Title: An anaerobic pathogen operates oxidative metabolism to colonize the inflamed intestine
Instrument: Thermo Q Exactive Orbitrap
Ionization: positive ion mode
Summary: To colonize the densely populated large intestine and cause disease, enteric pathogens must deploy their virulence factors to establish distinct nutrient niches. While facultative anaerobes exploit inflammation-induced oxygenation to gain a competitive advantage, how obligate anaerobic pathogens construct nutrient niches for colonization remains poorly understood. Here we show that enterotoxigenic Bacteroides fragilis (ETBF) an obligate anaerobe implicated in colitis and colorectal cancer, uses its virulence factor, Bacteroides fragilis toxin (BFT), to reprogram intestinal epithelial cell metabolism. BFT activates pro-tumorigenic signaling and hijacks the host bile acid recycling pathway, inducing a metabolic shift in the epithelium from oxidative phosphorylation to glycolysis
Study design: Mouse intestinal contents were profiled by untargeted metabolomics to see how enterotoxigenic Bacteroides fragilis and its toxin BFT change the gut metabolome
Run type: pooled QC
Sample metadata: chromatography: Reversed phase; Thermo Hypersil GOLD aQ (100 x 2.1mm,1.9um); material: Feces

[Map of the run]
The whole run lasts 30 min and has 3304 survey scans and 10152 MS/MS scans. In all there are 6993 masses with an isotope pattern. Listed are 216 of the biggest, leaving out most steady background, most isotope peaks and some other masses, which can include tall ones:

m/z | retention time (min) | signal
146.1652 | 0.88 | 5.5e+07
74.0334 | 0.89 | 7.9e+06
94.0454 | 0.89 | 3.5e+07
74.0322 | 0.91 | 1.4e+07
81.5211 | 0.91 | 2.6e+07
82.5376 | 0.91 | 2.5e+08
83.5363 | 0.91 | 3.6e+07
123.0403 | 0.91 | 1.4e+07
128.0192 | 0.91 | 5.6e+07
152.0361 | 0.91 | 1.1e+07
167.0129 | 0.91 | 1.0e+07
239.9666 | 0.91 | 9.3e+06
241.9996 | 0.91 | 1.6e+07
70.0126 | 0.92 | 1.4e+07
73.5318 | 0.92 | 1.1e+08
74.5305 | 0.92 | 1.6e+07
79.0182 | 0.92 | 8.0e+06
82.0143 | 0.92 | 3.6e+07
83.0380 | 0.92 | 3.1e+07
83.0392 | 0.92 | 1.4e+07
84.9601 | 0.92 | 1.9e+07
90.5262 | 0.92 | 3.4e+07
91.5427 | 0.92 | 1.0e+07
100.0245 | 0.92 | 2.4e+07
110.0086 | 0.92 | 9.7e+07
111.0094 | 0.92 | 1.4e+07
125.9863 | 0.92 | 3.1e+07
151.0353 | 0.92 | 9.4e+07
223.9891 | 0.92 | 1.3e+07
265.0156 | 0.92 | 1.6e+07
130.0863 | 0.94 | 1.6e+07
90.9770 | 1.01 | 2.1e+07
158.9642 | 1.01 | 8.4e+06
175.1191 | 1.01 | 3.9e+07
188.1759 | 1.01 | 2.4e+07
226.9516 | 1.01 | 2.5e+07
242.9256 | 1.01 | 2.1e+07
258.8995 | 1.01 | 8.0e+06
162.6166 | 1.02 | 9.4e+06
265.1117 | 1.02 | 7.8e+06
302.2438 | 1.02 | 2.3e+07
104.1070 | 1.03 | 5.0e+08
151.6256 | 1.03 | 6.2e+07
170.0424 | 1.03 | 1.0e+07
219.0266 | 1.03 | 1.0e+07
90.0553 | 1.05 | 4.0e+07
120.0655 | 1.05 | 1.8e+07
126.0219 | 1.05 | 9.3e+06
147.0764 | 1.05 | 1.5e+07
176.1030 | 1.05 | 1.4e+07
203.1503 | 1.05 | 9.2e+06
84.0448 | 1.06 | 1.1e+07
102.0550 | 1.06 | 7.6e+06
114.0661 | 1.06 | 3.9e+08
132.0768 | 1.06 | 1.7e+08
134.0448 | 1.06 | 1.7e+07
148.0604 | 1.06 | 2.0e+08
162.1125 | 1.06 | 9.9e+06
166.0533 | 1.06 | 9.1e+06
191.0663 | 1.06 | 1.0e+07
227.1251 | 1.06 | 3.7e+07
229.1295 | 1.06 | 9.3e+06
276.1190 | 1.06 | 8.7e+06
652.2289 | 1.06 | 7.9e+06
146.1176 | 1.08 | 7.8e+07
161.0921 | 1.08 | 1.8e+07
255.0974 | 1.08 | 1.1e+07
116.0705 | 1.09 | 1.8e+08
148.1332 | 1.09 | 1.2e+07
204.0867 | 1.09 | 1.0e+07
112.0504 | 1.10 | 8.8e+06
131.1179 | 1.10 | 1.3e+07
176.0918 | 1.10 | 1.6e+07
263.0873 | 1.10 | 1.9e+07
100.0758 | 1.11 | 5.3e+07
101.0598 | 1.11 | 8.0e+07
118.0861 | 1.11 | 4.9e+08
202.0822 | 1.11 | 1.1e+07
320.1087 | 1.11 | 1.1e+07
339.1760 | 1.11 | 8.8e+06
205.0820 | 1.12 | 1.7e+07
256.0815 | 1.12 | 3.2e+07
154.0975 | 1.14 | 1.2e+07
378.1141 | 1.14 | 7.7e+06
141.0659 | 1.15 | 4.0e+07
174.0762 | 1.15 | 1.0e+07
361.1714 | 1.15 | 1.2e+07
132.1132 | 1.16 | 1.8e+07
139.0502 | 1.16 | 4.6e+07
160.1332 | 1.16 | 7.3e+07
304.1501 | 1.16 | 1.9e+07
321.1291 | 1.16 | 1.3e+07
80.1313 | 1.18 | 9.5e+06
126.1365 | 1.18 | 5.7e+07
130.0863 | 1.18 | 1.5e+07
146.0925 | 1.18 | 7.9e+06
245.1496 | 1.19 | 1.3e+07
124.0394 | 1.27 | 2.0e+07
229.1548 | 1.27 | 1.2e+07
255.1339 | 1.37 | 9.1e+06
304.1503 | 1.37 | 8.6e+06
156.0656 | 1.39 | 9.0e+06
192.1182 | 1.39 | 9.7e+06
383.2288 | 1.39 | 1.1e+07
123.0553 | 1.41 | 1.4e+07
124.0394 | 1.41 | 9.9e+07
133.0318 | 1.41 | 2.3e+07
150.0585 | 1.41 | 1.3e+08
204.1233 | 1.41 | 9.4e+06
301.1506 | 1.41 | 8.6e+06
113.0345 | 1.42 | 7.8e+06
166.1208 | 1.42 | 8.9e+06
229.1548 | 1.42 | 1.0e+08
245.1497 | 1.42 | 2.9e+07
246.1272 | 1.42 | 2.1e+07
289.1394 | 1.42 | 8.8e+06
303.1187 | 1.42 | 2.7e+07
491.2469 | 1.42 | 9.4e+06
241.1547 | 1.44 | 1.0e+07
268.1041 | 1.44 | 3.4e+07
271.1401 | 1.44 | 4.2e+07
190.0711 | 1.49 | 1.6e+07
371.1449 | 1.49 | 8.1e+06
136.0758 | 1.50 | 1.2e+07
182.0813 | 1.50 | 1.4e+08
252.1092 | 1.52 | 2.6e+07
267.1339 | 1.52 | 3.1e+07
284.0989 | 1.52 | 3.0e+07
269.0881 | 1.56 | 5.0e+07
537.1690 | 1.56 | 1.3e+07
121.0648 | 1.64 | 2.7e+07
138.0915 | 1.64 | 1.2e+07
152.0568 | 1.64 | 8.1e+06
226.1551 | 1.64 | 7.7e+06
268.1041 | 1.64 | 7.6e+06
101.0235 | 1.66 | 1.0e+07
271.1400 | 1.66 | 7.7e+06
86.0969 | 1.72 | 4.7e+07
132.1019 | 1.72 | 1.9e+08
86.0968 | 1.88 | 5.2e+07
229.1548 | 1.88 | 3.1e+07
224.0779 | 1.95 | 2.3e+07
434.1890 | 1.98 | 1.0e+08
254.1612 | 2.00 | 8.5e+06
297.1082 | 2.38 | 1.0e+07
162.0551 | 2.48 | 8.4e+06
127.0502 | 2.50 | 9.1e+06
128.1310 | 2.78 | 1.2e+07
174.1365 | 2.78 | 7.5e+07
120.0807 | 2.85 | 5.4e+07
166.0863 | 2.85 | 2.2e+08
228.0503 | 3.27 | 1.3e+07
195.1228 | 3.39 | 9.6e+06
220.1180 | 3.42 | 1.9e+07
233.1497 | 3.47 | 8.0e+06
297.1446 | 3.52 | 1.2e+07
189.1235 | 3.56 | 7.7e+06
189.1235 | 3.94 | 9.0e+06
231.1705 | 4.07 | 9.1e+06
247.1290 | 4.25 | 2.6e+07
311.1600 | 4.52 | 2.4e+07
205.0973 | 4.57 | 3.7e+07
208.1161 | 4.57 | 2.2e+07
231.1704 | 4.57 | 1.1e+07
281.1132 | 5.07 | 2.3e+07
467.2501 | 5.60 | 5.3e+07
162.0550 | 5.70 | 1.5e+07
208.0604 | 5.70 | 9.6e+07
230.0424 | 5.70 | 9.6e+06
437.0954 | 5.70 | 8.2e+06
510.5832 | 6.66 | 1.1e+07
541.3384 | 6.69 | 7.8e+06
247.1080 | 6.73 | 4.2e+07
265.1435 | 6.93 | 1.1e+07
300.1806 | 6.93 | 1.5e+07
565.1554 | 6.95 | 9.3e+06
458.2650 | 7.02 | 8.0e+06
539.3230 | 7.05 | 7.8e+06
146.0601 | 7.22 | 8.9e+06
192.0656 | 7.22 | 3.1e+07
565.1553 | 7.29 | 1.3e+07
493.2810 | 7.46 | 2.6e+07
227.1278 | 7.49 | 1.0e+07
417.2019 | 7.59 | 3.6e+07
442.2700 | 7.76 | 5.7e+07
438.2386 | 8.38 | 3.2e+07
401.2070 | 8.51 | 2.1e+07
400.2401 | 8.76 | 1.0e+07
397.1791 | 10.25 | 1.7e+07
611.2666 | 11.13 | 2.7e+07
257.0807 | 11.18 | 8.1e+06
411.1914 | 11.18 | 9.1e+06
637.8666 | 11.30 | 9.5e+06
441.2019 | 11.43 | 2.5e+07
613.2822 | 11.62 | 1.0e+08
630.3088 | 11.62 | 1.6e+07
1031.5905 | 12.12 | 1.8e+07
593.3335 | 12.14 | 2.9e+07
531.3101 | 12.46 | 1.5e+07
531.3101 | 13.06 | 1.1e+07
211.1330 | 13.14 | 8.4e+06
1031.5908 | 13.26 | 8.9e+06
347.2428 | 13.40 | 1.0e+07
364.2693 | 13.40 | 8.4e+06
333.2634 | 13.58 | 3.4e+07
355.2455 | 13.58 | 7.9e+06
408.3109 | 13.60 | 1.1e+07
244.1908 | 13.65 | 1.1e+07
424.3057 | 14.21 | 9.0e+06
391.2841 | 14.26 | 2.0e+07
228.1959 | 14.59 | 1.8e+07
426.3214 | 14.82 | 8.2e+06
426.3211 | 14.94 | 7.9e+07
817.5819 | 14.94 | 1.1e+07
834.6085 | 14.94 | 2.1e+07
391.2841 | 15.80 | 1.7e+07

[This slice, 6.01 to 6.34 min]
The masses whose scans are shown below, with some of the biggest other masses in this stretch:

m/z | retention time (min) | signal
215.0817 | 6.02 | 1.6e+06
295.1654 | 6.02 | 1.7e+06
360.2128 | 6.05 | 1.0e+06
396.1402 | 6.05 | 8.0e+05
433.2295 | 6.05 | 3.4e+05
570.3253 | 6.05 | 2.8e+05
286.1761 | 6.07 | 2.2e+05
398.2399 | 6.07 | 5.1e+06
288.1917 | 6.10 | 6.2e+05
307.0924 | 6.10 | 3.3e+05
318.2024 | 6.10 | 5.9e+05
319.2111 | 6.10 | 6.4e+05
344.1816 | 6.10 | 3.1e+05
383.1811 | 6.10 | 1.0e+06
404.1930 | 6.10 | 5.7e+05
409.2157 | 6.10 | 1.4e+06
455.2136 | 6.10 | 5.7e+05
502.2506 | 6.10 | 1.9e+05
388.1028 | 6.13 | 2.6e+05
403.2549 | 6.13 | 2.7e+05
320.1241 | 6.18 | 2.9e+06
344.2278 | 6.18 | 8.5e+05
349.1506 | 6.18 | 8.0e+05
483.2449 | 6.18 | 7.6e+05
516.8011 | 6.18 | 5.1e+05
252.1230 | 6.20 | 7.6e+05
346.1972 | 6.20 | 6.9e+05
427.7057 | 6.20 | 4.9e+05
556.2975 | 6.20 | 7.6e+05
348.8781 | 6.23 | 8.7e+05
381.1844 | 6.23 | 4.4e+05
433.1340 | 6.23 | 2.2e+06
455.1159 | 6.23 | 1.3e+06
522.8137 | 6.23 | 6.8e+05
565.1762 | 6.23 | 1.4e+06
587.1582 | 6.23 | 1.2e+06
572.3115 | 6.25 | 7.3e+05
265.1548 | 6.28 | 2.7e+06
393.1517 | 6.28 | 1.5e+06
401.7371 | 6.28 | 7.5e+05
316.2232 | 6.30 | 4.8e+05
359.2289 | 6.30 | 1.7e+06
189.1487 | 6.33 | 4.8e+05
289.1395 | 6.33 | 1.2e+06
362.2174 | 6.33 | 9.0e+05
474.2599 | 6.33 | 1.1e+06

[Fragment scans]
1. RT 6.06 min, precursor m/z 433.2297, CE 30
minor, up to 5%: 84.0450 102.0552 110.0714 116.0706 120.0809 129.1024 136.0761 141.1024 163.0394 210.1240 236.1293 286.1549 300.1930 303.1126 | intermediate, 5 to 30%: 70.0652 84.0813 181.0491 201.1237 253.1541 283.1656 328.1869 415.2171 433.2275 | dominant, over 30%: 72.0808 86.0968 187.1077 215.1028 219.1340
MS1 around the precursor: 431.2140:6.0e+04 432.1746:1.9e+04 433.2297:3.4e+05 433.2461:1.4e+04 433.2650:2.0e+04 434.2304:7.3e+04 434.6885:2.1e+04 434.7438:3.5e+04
Ion C18H33N4O8+, likely [M+H]+ of C18H32N4O8; structure open. Confidence 0.97. Class: Polypeptides.
Candidates for C18H32N4O8 [M+H]+, with the chance of each:
- 0.06 CCC(C)C(NC(=O)C(NC(=O)C(N)CC(=O)O)C(C)C)C(=O)NC(CO)C(=O)O (in silico)
- 0.04 CC(C)CC(NC(=O)C(NC(=O)C(N)CC(=O)O)C(C)C)C(=O)NC(CO)C(=O)O (in silico)
- 0.90 not listed
Peak assignments:
- 70.0652 = C4H8N+
- 72.0808 = C4H10N+
- 84.0813 = C5H10N+
- 86.0968 = C5H12N+
- 136.0761 = C8H10NO+
- 181.0491 = C9H9O4+
- 187.1077 = C8H15N2O3+
- 201.1237 = C9H17N2O3+
- 215.1028 = C9H15N2O4+
- 219.1340 = C9H19N2O4+
- 253.1541 = C13H21N2O3+ (C5H12N2O5 lost)
- 283.1656 = C14H23N2O4+ (C4H10N2O4 lost)
- 328.1869 = C15H26N3O5+ (C3H7NO3 lost)
- 433.2275 = C18H33N4O8+ (precursor)

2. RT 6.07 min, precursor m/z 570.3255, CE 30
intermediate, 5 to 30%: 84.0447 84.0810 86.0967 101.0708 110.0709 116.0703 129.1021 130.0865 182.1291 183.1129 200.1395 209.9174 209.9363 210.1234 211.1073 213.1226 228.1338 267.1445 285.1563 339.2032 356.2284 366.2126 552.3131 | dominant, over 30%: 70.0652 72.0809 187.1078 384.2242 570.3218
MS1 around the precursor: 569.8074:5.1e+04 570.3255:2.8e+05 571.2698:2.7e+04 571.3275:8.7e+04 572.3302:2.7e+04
Ion C25H44N7O8+, likely [M+H]+ of C25H43N7O8; structure open. Confidence 0.87. Class: Polypeptides. This scan alone may not settle the call.
Peak assignments:
- 70.0652 = C4H8N+
- 72.0809 = C4H10N+
- 84.0447 = C4H6NO+
- 84.0810 = C5H10N+
- 86.0967 = C5H12N+
- 101.0708 = C4H9N2O+
- 110.0709 = C5H8N3+
- 116.0703 = C5H10NO2+
- 129.1021 = C6H13N2O+
- 130.0865 = C6H12NO2+
- 182.1291 = C9H16N3O+
- 183.1129 = C9H15N2O2+
- 187.1078 = C8H15N2O3+
- 200.1395 = C9H18N3O2+
- 210.1234 = C10H16N3O2+
- 211.1073 = C10H15N2O3+
- 228.1338 = C10H18N3O3+
- 285.1563 = C12H21N4O4+
- 339.2032 = C16H27N4O4+
- 366.2126 = C16H32NO8+
- 384.2242 = C17H30N5O5+ (C8H14N2O3 lost)
- 552.3131 = C25H42N7O7+ (H2O lost)
- 570.3218 = C25H44N7O8+ (precursor)

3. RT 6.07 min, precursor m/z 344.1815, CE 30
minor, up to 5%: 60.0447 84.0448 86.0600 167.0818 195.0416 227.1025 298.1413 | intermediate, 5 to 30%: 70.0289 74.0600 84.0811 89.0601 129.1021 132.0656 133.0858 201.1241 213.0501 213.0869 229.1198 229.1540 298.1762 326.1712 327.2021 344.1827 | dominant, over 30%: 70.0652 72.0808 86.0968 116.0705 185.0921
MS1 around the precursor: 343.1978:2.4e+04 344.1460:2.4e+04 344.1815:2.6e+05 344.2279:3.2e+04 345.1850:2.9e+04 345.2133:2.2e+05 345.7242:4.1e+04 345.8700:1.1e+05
Ion C15H26N3O6+, likely [M+H]+ of C15H25N3O6; structure open. Confidence 0.99.
Peak assignments:
- 70.0289 = C3H4NO+
- 70.0652 = C4H8N+
- 72.0808 = C4H10N+
- 74.0600 = C3H8NO+
- 84.0448 = C4H6NO+
- 84.0811 = C5H10N+
- 86.0600 = C4H8NO+
- 86.0968 = C5H12N+
- 89.0601 = C4H9O2+
- 116.0705 = C5H10NO2+
- 129.1021 = C6H13N2O+
- 132.0656 = C5H10NO3+
- 133.0858 = C6H13O3+
- 167.0818 = C8H11N2O2+ (C7H15NO4 lost)
- 185.0921 = C8H13N2O3+ (C7H13NO3 lost)
- 201.1241 = C9H17N2O3+ (C6H9NO3 lost)
- 213.0501 = C8H9N2O5+ (C7H17NO lost)
- 213.0869 = C9H13N2O4+ (C6H13NO2 lost)
- 227.1025 = C10H15N2O4+ (C5H11NO2 lost)
- 229.1540 = C11H21N2O3+ (C4H5NO3 lost)
- 298.1762 = C14H24N3O4+ (CH2O2 lost)
- 326.1712 = C15H24N3O5+ (H2O lost)
- 344.1827 = C15H26N3O6+ (precursor)

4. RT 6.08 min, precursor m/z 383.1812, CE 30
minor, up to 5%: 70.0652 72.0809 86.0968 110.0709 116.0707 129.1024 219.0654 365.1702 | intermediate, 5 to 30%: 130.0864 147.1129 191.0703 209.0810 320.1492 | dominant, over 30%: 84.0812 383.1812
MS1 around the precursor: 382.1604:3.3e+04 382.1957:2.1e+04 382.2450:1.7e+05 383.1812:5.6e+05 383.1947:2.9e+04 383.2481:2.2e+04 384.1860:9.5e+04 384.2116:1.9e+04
Ion C18H27N2O7+, likely [M+H]+ of C18H26N2O7; structure open. Confidence 0.72. Class: Carboxylic acids and derivatives.
Peak assignments:
- 84.0812 = C5H10N+
- 130.0864 = C6H12NO2+
- 147.1129 = C6H15N2O2+
- 191.0703 = C11H11O3+ (C7H16N2O4 lost)
- 209.0810 = C11H13O4+ (C7H14N2O3 lost)
- 219.0654 = C12H11O4+ (C6H16N2O3 lost)
- 320.1492 = C17H22NO5+ (CH5NO2 lost)
- 383.1812 = C18H27N2O7+ (precursor)

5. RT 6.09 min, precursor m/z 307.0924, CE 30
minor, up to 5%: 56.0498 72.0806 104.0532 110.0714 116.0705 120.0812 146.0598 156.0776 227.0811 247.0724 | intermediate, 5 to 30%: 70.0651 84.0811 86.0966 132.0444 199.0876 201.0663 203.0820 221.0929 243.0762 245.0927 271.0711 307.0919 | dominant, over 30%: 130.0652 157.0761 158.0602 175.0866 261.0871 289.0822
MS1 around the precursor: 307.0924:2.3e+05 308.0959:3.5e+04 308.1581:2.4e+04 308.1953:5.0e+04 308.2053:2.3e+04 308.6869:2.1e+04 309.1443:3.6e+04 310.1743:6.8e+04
Ion C14H15N2O6+, likely [M+H]+ of C14H14N2O6; structure open. Confidence 0.96.
Peak assignments:
- 70.0651 = C4H8N+
- 72.0806 = C4H10N+
- 84.0811 = C5H10N+
- 116.0705 = C5H10NO2+ (C9H5NO4 lost)
- 120.0812 = C8H10N+ (C6H5NO6 lost)
- 130.0652 = C9H8N+ (C5H7NO6 lost)
- 132.0444 = C8H6NO+ (C6H9NO5 lost)
- 146.0598 = C9H8NO+ (C5H7NO5 lost)
- 157.0761 = C10H9N2+ (C4H6O6 lost)
- 158.0602 = C10H8NO+ (C4H7NO5 lost)
- 175.0866 = C10H11N2O+ (C4H4O5 lost)
- 199.0876 = C12H11N2O+ (C2H4O5 lost)
- 201.0663 = C11H9N2O2+ (C3H6O4 lost)
- 203.0820 = C11H11N2O2+ (C3H4O4 lost)
- 221.0929 = C11H13N2O3+ (C3H2O3 lost)
- 243.0762 = C13H11N2O3+ (CH2O2 + H2O lost)
- 245.0927 = C13H13N2O3+ (CH2O3 lost)
- 261.0871 = C13H13N2O4+ (CH2O2 lost)
- 271.0711 = C14H11N2O4+ (2 H2O lost)
- 289.0822 = C14H13N2O5+ (H2O lost)
- 307.0919 = C14H15N2O6+ (precursor)

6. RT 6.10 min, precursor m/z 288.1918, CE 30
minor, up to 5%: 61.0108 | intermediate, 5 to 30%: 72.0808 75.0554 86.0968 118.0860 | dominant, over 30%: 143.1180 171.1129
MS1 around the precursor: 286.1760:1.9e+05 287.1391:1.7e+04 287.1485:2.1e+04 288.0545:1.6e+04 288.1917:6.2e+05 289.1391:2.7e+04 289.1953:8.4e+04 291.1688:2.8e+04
Ion C13H26N3O4+, likely [M+H]+ of C13H25N3O4; structure open. Confidence 0.98.
Candidates for C13H25N3O4 [M+H]+, with the chance of each:
- 0.23 Gly-Ile-Val, CCC(C)C(NC(=O)CN)C(=O)NC(C(=O)O)C(C)C
- 0.07 Gly-Leu-Val, CC(C)CC(NC(=O)CN)C(=O)NC(C(=O)O)C(C)C
- 0.70 not listed
Peak assignments:
- 72.0808 = C4H10N+
- 75.0554 = C2H7N2O+
- 86.0968 = C5H12N+
- 118.0860 = C5H12NO2+ (C8H14N2O2 lost)
- 143.1180 = C7H15N2O+ (C6H11NO3 lost)
- 171.1129 = C8H15N2O2+ (C5H11NO2 lost)

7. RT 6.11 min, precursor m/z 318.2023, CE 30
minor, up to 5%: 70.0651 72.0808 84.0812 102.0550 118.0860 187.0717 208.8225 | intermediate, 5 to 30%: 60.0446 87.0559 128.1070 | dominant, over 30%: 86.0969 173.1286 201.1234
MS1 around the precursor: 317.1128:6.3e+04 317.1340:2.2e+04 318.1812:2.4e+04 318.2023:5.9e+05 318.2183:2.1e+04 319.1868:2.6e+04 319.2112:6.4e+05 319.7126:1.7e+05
Ion C14H28N3O5+, likely [M+H]+ of C14H27N3O5; structure open. Confidence 0.98. Class: Carboxylic acids and derivatives.
Candidates for C14H27N3O5 [M+H]+, with the chance of each:
- 0.35 Ser-Ile-Val, CCC(C)C(NC(=O)C(N)CO)C(=O)NC(C(=O)O)C(C)C
- 0.11 Ser-Leu-Val, CC(C)CC(NC(=O)C(N)CO)C(=O)NC(C(=O)O)C(C)C
- 0.54 not listed
Peak assignments:
- 60.0446 = C2H6NO+
- 72.0808 = C4H10N+
- 84.0812 = C5H10N+
- 86.0969 = C5H12N+
- 87.0559 = C3H7N2O+
- 128.1070 = C7H14NO+ (C7H14N2O4 lost)
- 173.1286 = C8H17N2O2+ (C6H11NO3 lost)
- 201.1234 = C9H17N2O3+ (C5H11NO2 lost)

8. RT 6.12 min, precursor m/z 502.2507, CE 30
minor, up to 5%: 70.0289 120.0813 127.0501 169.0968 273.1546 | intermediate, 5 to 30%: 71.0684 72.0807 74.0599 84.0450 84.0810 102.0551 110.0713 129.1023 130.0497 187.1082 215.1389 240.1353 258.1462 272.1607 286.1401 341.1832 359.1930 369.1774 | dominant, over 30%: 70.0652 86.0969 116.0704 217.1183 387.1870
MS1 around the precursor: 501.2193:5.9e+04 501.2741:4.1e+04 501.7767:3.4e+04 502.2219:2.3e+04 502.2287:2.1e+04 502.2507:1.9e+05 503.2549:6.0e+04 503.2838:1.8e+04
Ion C21H36N5O9+, likely [M+H]+ of C21H35N5O9; structure open. Confidence 0.98. Class: Polypeptides.
Peak assignments:
- 70.0289 = C3H4NO+
- 70.0652 = C4H8N+
- 72.0807 = C4H10N+
- 74.0599 = C3H8NO+
- 84.0450 = C4H6NO+
- 84.0810 = C5H10N+
- 86.0969 = C5H12N+
- 102.0551 = C4H8NO2+
- 110.0713 = C5H8N3+
- 116.0704 = C5H10NO2+
- 120.0813 = C8H10N+
- 127.0501 = C5H7N2O2+
- 129.1023 = C6H13N2O+
- 130.0497 = C5H8NO3+
- 169.0968 = C8H13N2O2+
- 187.1082 = C8H15N2O3+
- 215.1389 = C10H19N2O3+
- 217.1183 = C9H17N2O4+
- 240.1353 = C11H18N3O3+
- 272.1607 = C12H22N3O4+
- 286.1401 = C12H20N3O5+
- 359.1930 = C15H27N4O6+ (C6H9NO3 lost)
- 369.1774 = C16H25N4O6+ (C5H11NO3 lost)
- 387.1870 = C16H27N4O7+ (C5H9NO2 lost)

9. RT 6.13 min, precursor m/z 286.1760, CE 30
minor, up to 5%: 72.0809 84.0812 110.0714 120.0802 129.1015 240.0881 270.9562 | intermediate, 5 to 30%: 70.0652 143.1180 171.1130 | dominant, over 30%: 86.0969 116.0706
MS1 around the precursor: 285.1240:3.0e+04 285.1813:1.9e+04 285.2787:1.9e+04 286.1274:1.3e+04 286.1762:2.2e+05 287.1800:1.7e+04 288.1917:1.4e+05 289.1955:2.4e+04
Tentatively Ala-Val-Pro, CC(N)C(=O)NC(C(=O)N1CCCC1C(=O)O)C(C)C or a related isomer (C13H23N3O4, [M+H]+). Confidence 0.51. Class: Carboxylic acids and derivatives.
Peak assignments:
- 70.0652 = C4H8N+
- 72.0809 = C4H10N+
- 84.0812 = C5H10N+
- 86.0969 = C5H12N+
- 116.0706 = C5H10NO2+ (C8H14N2O2 lost)
- 143.1180 = C7H15N2O+ (C6H9NO3 lost)
- 171.1130 = C8H15N2O2+ (C5H9NO2 lost)

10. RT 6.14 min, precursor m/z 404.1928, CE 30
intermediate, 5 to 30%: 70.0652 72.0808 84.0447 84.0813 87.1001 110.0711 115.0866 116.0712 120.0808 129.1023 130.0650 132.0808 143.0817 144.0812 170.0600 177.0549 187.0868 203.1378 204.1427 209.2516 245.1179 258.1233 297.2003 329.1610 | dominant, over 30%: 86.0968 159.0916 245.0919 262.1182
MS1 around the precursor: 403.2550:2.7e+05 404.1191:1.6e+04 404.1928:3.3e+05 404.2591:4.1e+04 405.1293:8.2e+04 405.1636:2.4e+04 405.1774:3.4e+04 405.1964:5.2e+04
Ion C19H26N5O5+, likely [M+H]+ of C19H25N5O5; structure open. Confidence 0.91. Class: Polypeptides.
Candidates for C19H25N5O5 [M+H]+, with the chance of each:
- 0.14 CC(N)C(=O)NC(C)C(=O)NC(Cc1c[nH]c2ccccc12)C(=O)NCC(=O)O (in silico)
- 0.86 not listed
Peak assignments:
- 70.0652 = C4H8N+
- 72.0808 = C4H10N+
- 84.0447 = C4H6NO+
- 84.0813 = C5H10N+
- 86.0968 = C5H12N+
- 110.0711 = C5H8N3+
- 115.0866 = C5H11N2O+
- 116.0712 = C5H10NO2+
- 120.0808 = C8H10N+
- 129.1023 = C6H13N2O+
- 130.0650 = C9H8N+
- 132.0808 = C9H10N+
- 143.0817 = C6H11N2O2+
- 144.0812 = C10H10N+
- 159.0916 = C10H11N2+
- 170.0600 = C11H8NO+
- 177.0549 = C10H9O3+
- 187.0868 = C11H11N2O+
- 245.0919 = C13H13N2O3+ (C6H13N3O2 lost)
- 245.1179 = C15H17O3+ (C4H9N5O2 lost)
- 258.1233 = C14H16N3O2+ (C5H10N2O3 lost)
- 262.1182 = C13H16N3O3+ (C6H10N2O2 lost)
- 329.1610 = C17H21N4O3+ (C2H5NO2 lost)

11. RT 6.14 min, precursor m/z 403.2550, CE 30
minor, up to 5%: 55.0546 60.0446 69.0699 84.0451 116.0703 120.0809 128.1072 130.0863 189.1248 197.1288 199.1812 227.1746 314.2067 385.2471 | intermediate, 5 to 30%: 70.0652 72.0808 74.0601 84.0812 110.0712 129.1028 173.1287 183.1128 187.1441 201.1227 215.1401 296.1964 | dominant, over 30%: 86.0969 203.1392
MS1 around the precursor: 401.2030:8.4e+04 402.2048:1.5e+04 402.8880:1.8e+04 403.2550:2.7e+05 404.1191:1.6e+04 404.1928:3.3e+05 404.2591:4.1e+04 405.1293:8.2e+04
Ion C18H35N4O6+, likely [M+H]+ of C18H34N4O6; structure open. Confidence 0.98.
Peak assignments:
- 60.0446 = C2H6NO+
- 70.0652 = C4H8N+
- 72.0808 = C4H10N+
- 74.0601 = C3H8NO+
- 84.0451 = C4H6NO+
- 84.0812 = C5H10N+
- 86.0969 = C5H12N+
- 110.0712 = C5H8N3+
- 128.1072 = C7H14NO+
- 129.1028 = C6H13N2O+
- 173.1287 = C8H17N2O2+
- 183.1128 = C9H15N2O2+
- 187.1441 = C9H19N2O2+
- 197.1288 = C10H17N2O2+
- 201.1227 = C9H17N2O3+
- 203.1392 = C9H19N2O3+
- 215.1401 = C10H19N2O3+ (C8H16N2O3 lost)
- 296.1964 = C15H26N3O3+ (C3H9NO3 lost)

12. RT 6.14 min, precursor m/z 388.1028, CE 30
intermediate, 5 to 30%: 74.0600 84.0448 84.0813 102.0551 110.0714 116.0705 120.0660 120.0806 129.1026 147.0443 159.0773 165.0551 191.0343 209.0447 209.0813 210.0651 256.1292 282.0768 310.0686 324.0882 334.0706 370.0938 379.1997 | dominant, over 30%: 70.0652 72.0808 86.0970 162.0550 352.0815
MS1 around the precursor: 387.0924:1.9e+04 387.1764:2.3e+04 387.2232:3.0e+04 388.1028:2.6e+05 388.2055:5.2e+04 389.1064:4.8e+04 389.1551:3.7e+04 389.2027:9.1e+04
Ion C19H18NO8+, likely [M+H]+ of C19H17NO8; structure open. Confidence 0.89.
Peak assignments:
- 70.0652 = C4H8N+
- 72.0808 = C4H10N+
- 74.0600 = C3H8NO+
- 84.0448 = C4H6NO+
- 84.0813 = C5H10N+
- 102.0551 = C4H8NO2+
- 116.0705 = C5H10NO2+
- 120.0660 = C4H10NO3+
- 120.0806 = C8H10N+
- 147.0443 = C9H7O2+
- 162.0550 = C9H8NO2+
- 165.0551 = C9H9O3+
- 191.0343 = C10H7O4+ (C9H11NO4 lost)
- 209.0447 = C10H9O5+ (C9H9NO3 lost)
- 209.0813 = C11H13O4+ (C8H5NO4 lost)
- 282.0768 = C16H12NO4+ (C3H6O4 lost)
- 334.0706 = C19H12NO5+ (3 H2O lost)
- 352.0815 = C19H14NO6+ (2 H2O lost)

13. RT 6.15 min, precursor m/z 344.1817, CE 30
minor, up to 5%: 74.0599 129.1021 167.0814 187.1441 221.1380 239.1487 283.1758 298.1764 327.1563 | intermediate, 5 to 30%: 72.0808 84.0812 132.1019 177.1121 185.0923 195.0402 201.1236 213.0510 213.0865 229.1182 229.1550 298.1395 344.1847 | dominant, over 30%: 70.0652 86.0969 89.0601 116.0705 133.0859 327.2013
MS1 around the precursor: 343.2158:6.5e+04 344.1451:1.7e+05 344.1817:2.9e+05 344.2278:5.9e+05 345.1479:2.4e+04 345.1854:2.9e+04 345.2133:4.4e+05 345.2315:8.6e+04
Ion C15H26N3O6+, likely [M+H]+ of C15H25N3O6; structure open. Confidence 0.98. The spectrum may be mixed.
Peak assignments:
- 70.0652 = C4H8N+
- 72.0808 = C4H10N+
- 74.0599 = C3H8NO+
- 84.0812 = C5H10N+
- 86.0969 = C5H12N+
- 89.0601 = C4H9O2+
- 116.0705 = C5H10NO2+
- 129.1021 = C6H13N2O+
- 132.1019 = C6H14NO2+
- 133.0859 = C6H13O3+
- 177.1121 = C8H17O4+ (C7H9N3O2 lost)
- 185.0923 = C8H13N2O3+ (C7H13NO3 lost)
- 187.1441 = C9H19N2O2+ (C6H7NO4 lost)
- 201.1236 = C9H17N2O3+ (C6H9NO3 lost)
- 213.0510 = C8H9N2O5+ (C7H17NO lost)
- 213.0865 = C9H13N2O4+ (C6H13NO2 lost)
- 221.1380 = C10H21O5+ (C5H5N3O lost)
- 229.1182 = C10H17N2O4+ (C5H9NO2 lost)
- 229.1550 = C11H21N2O3+ (C4H5NO3 lost)
- 239.1487 = C10H23O6+ (C5H3N3 lost)
- 298.1395 = C13H20N3O5+ (C2H6O lost)
- 344.1847 = C15H26N3O6+ (precursor)

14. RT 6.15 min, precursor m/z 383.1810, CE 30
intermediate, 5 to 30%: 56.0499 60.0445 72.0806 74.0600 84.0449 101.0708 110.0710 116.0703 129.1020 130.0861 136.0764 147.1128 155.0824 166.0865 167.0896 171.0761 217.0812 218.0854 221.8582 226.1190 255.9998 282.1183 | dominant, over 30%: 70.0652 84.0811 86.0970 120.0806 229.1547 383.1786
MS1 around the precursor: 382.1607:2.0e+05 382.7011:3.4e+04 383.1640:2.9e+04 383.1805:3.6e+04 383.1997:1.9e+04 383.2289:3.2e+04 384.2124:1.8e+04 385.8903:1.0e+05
By mass alone: 171.0761 C7H11N2O3+, 166.0865 C9H12NO2+, 147.1128 C6H15N2O2+, 130.0861 C6H12NO2+, 129.1020 C6H13N2O+, 120.0806 C8H10N+, 116.0703 C5H10NO2+, 110.0710 C5H8N3+, 101.0708 C4H9N2O+, 86.0970 C5H12N+, 84.0811 C5H10N+, 84.0449 C4H6NO+, 74.0600 C3H8NO+, 72.0806 C4H10N+, 70.0652 C4H8N+, 60.0445 C2H6NO+, 56.0499 C3H6N+. The spectrum may be mixed.

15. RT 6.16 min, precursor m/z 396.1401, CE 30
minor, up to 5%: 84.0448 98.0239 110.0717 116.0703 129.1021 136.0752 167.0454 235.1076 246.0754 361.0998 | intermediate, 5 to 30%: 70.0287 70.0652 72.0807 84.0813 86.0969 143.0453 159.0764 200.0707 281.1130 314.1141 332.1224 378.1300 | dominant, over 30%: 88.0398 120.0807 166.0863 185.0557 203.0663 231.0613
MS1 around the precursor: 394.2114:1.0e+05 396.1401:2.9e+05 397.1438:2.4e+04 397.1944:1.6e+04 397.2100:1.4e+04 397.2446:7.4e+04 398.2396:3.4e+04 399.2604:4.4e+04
Tentatively Asp-Asp-Phe, NC(CC(=O)O)C(=O)NC(CC(=O)O)C(=O)NC(Cc1ccccc1)C(=O)O or a related isomer (C17H21N3O8, [M+H]+). Confidence 0.64. Class: Polypeptides.
Peak assignments:
- 70.0287 = C3H4NO+
- 70.0652 = C4H8N+
- 72.0807 = C4H10N+
- 84.0448 = C4H6NO+
- 84.0813 = C5H10N+
- 86.0969 = C5H12N+
- 88.0398 = C3H6NO2+
- 98.0239 = C4H4NO2+
- 110.0717 = C5H8N3+
- 116.0703 = C5H10NO2+
- 120.0807 = C8H10N+
- 129.1021 = C6H13N2O+
- 136.0752 = C8H10NO+
- 143.0453 = C5H7N2O3+
- 159.0764 = C6H11N2O3+
- 166.0863 = C9H12NO2+
- 167.0454 = C7H7N2O3+
- 185.0557 = C7H9N2O4+
- 200.0707 = C12H10NO2+ (C5H12N2O6 lost)
- 203.0663 = C7H11N2O5+ (C10H11NO3 lost)
- 231.0613 = C8H11N2O6+ (C9H11NO2 lost)
- 235.1076 = C12H15N2O3+ (C5H7NO5 lost)
- 246.0754 = C13H12NO4+ (C4H10N2O4 lost)
- 281.1130 = C13H17N2O5+ (C4H5NO3 lost)
- 314.1141 = C16H16N3O4+
- 332.1224 = C13H20N2O8+•
- 378.1300 = C17H20N3O7+ (H2O lost)

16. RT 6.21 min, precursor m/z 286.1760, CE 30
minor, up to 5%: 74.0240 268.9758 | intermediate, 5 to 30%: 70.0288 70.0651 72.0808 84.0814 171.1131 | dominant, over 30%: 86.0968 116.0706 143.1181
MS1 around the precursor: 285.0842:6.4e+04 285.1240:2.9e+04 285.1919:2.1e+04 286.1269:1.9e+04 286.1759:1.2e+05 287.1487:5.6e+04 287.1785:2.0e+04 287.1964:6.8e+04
Tentatively Ala-Val-Pro, CC(N)C(=O)NC(C(=O)N1CCCC1C(=O)O)C(C)C or a related isomer (C13H23N3O4, [M+H]+). Confidence 0.51. Class: Carboxylic acids and derivatives.
Peak assignments:
- 70.0288 = C3H4NO+
- 70.0651 = C4H8N+
- 72.0808 = C4H10N+
- 84.0814 = C5H10N+
- 86.0968 = C5H12N+
- 116.0706 = C5H10NO2+ (C8H14N2O2 lost)
- 143.1181 = C7H15N2O+ (C6H9NO3 lost)
- 171.1131 = C8H15N2O2+ (C5H9NO2 lost)

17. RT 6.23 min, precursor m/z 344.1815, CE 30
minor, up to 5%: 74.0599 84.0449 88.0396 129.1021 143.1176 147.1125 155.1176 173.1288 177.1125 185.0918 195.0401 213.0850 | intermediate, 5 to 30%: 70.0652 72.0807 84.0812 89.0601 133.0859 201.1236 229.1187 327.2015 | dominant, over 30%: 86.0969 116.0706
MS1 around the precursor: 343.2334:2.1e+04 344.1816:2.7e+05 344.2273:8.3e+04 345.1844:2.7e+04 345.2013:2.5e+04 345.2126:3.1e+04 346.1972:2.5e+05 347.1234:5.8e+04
Tentatively Asp-Ile-Pro, CCC(C)C(NC(=O)C(N)CC(=O)O)C(=O)N1CCCC1C(=O)O or a related isomer (C15H25N3O6, [M+H]+). Confidence 0.54.
Peak assignments:
- 70.0652 = C4H8N+
- 72.0807 = C4H10N+
- 84.0812 = C5H10N+
- 86.0969 = C5H12N+
- 89.0601 = C4H9O2+
- 116.0706 = C5H10NO2+
- 129.1021 = C6H13N2O+
- 133.0859 = C6H13O3+
- 143.1176 = C7H15N2O+
- 185.0918 = C8H13N2O3+ (C7H13NO3 lost)
- 201.1236 = C9H17N2O3+ (C6H9NO3 lost)
- 229.1187 = C10H17N2O4+ (C5H9NO2 lost)

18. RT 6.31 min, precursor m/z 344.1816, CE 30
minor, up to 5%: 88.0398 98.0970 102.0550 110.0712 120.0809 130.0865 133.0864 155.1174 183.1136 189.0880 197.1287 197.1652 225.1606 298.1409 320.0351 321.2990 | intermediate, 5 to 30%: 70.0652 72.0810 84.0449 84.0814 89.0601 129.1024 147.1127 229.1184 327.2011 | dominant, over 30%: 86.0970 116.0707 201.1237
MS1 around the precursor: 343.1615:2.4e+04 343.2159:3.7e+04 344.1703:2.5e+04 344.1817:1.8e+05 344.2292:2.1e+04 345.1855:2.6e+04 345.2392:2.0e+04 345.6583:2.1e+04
Tentatively Asp-Ile-Pro, CCC(C)C(NC(=O)C(N)CC(=O)O)C(=O)N1CCCC1C(=O)O or a related isomer (C15H25N3O6, [M+H]+). Confidence 0.55. Class: Carboxylic acids and derivatives.
Peak assignments:
- 70.0652 = C4H8N+
- 72.0810 = C4H10N+
- 84.0449 = C4H6NO+
- 84.0814 = C5H10N+
- 86.0970 = C5H12N+
- 88.0398 = C3H6NO2+
- 89.0601 = C4H9O2+
- 116.0707 = C5H10NO2+
- 129.1024 = C6H13N2O+
- 147.1127 = C6H15N2O2+ (C9H11NO4 lost)
- 197.1652 = C11H21N2O+ (C4H5NO5 lost)
- 201.1237 = C9H17N2O3+ (C6H9NO3 lost)
- 229.1184 = C10H17N2O4+ (C5H9NO2 lost)

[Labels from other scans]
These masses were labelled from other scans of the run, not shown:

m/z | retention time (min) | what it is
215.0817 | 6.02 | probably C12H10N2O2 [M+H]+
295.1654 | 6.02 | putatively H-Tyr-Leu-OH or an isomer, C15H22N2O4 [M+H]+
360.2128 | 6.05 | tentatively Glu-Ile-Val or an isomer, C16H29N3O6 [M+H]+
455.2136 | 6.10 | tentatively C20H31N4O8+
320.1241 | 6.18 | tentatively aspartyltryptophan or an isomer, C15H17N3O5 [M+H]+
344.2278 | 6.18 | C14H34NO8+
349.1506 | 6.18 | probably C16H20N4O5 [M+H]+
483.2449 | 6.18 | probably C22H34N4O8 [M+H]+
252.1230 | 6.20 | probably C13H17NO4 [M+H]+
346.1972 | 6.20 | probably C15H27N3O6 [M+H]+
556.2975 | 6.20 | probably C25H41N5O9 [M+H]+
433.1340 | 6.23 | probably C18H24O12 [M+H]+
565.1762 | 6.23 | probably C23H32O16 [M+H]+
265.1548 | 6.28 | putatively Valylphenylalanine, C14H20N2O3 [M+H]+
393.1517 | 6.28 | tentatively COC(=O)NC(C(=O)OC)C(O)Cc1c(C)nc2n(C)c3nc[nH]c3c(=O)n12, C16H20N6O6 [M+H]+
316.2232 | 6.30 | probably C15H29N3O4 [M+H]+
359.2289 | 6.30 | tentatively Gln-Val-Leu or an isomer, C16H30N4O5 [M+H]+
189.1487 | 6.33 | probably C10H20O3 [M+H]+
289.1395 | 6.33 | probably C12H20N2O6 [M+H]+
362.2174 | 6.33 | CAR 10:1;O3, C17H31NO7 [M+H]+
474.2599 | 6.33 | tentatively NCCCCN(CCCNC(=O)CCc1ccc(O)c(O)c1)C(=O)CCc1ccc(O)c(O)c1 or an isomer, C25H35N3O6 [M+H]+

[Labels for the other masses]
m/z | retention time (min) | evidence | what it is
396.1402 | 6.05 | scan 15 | tentatively Asp-Asp-Phe or an isomer, C17H21N3O8 [M+H]+
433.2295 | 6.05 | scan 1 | probably C18H32N4O8 [M+H]+
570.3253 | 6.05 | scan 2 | probably C25H43N7O8 [M+H]+
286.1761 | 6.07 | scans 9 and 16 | tentatively Ala-Val-Pro or an isomer, C13H23N3O4 [M+H]+
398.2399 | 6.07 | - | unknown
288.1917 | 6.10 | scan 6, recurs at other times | probably C13H25N3O4 [M+H]+ (perhaps background, or a peak's tail)
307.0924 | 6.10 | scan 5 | probably C14H14N2O6 [M+H]+
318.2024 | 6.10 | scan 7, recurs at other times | probably C14H27N3O5 [M+H]+ (perhaps background, or a peak's tail)
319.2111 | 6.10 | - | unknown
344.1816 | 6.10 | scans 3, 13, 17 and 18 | tentatively Asp-Ile-Pro or an isomer, C15H25N3O6 [M+H]+
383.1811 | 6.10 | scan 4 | probably C18H26N2O7 [M+H]+
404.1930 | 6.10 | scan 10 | probably C19H25N5O5 [M+H]+
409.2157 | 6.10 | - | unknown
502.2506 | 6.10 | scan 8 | probably C21H35N5O9 [M+H]+
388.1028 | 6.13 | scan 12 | probably C19H17NO8 [M+H]+
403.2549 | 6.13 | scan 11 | probably C18H34N4O6 [M+H]+
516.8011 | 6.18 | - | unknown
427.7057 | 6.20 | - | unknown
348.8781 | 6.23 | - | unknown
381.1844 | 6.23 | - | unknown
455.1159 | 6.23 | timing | probably [M+Na]+ of the molecule that gives 433.1340 (C18H24O12)
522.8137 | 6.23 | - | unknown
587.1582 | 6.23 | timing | probably [M+Na]+ of the molecule that gives 565.1762 (C23H32O16)
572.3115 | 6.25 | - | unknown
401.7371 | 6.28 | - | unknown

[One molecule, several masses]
- At 6.23 min, 2 masses probably come from one molecule, C18H24O12: 433.1340 [M+H]+ and 455.1159 [M+Na]+.
- At 6.23 min, 2 masses probably come from one molecule, C23H32O16: 565.1762 [M+H]+ and 587.1582 [M+Na]+.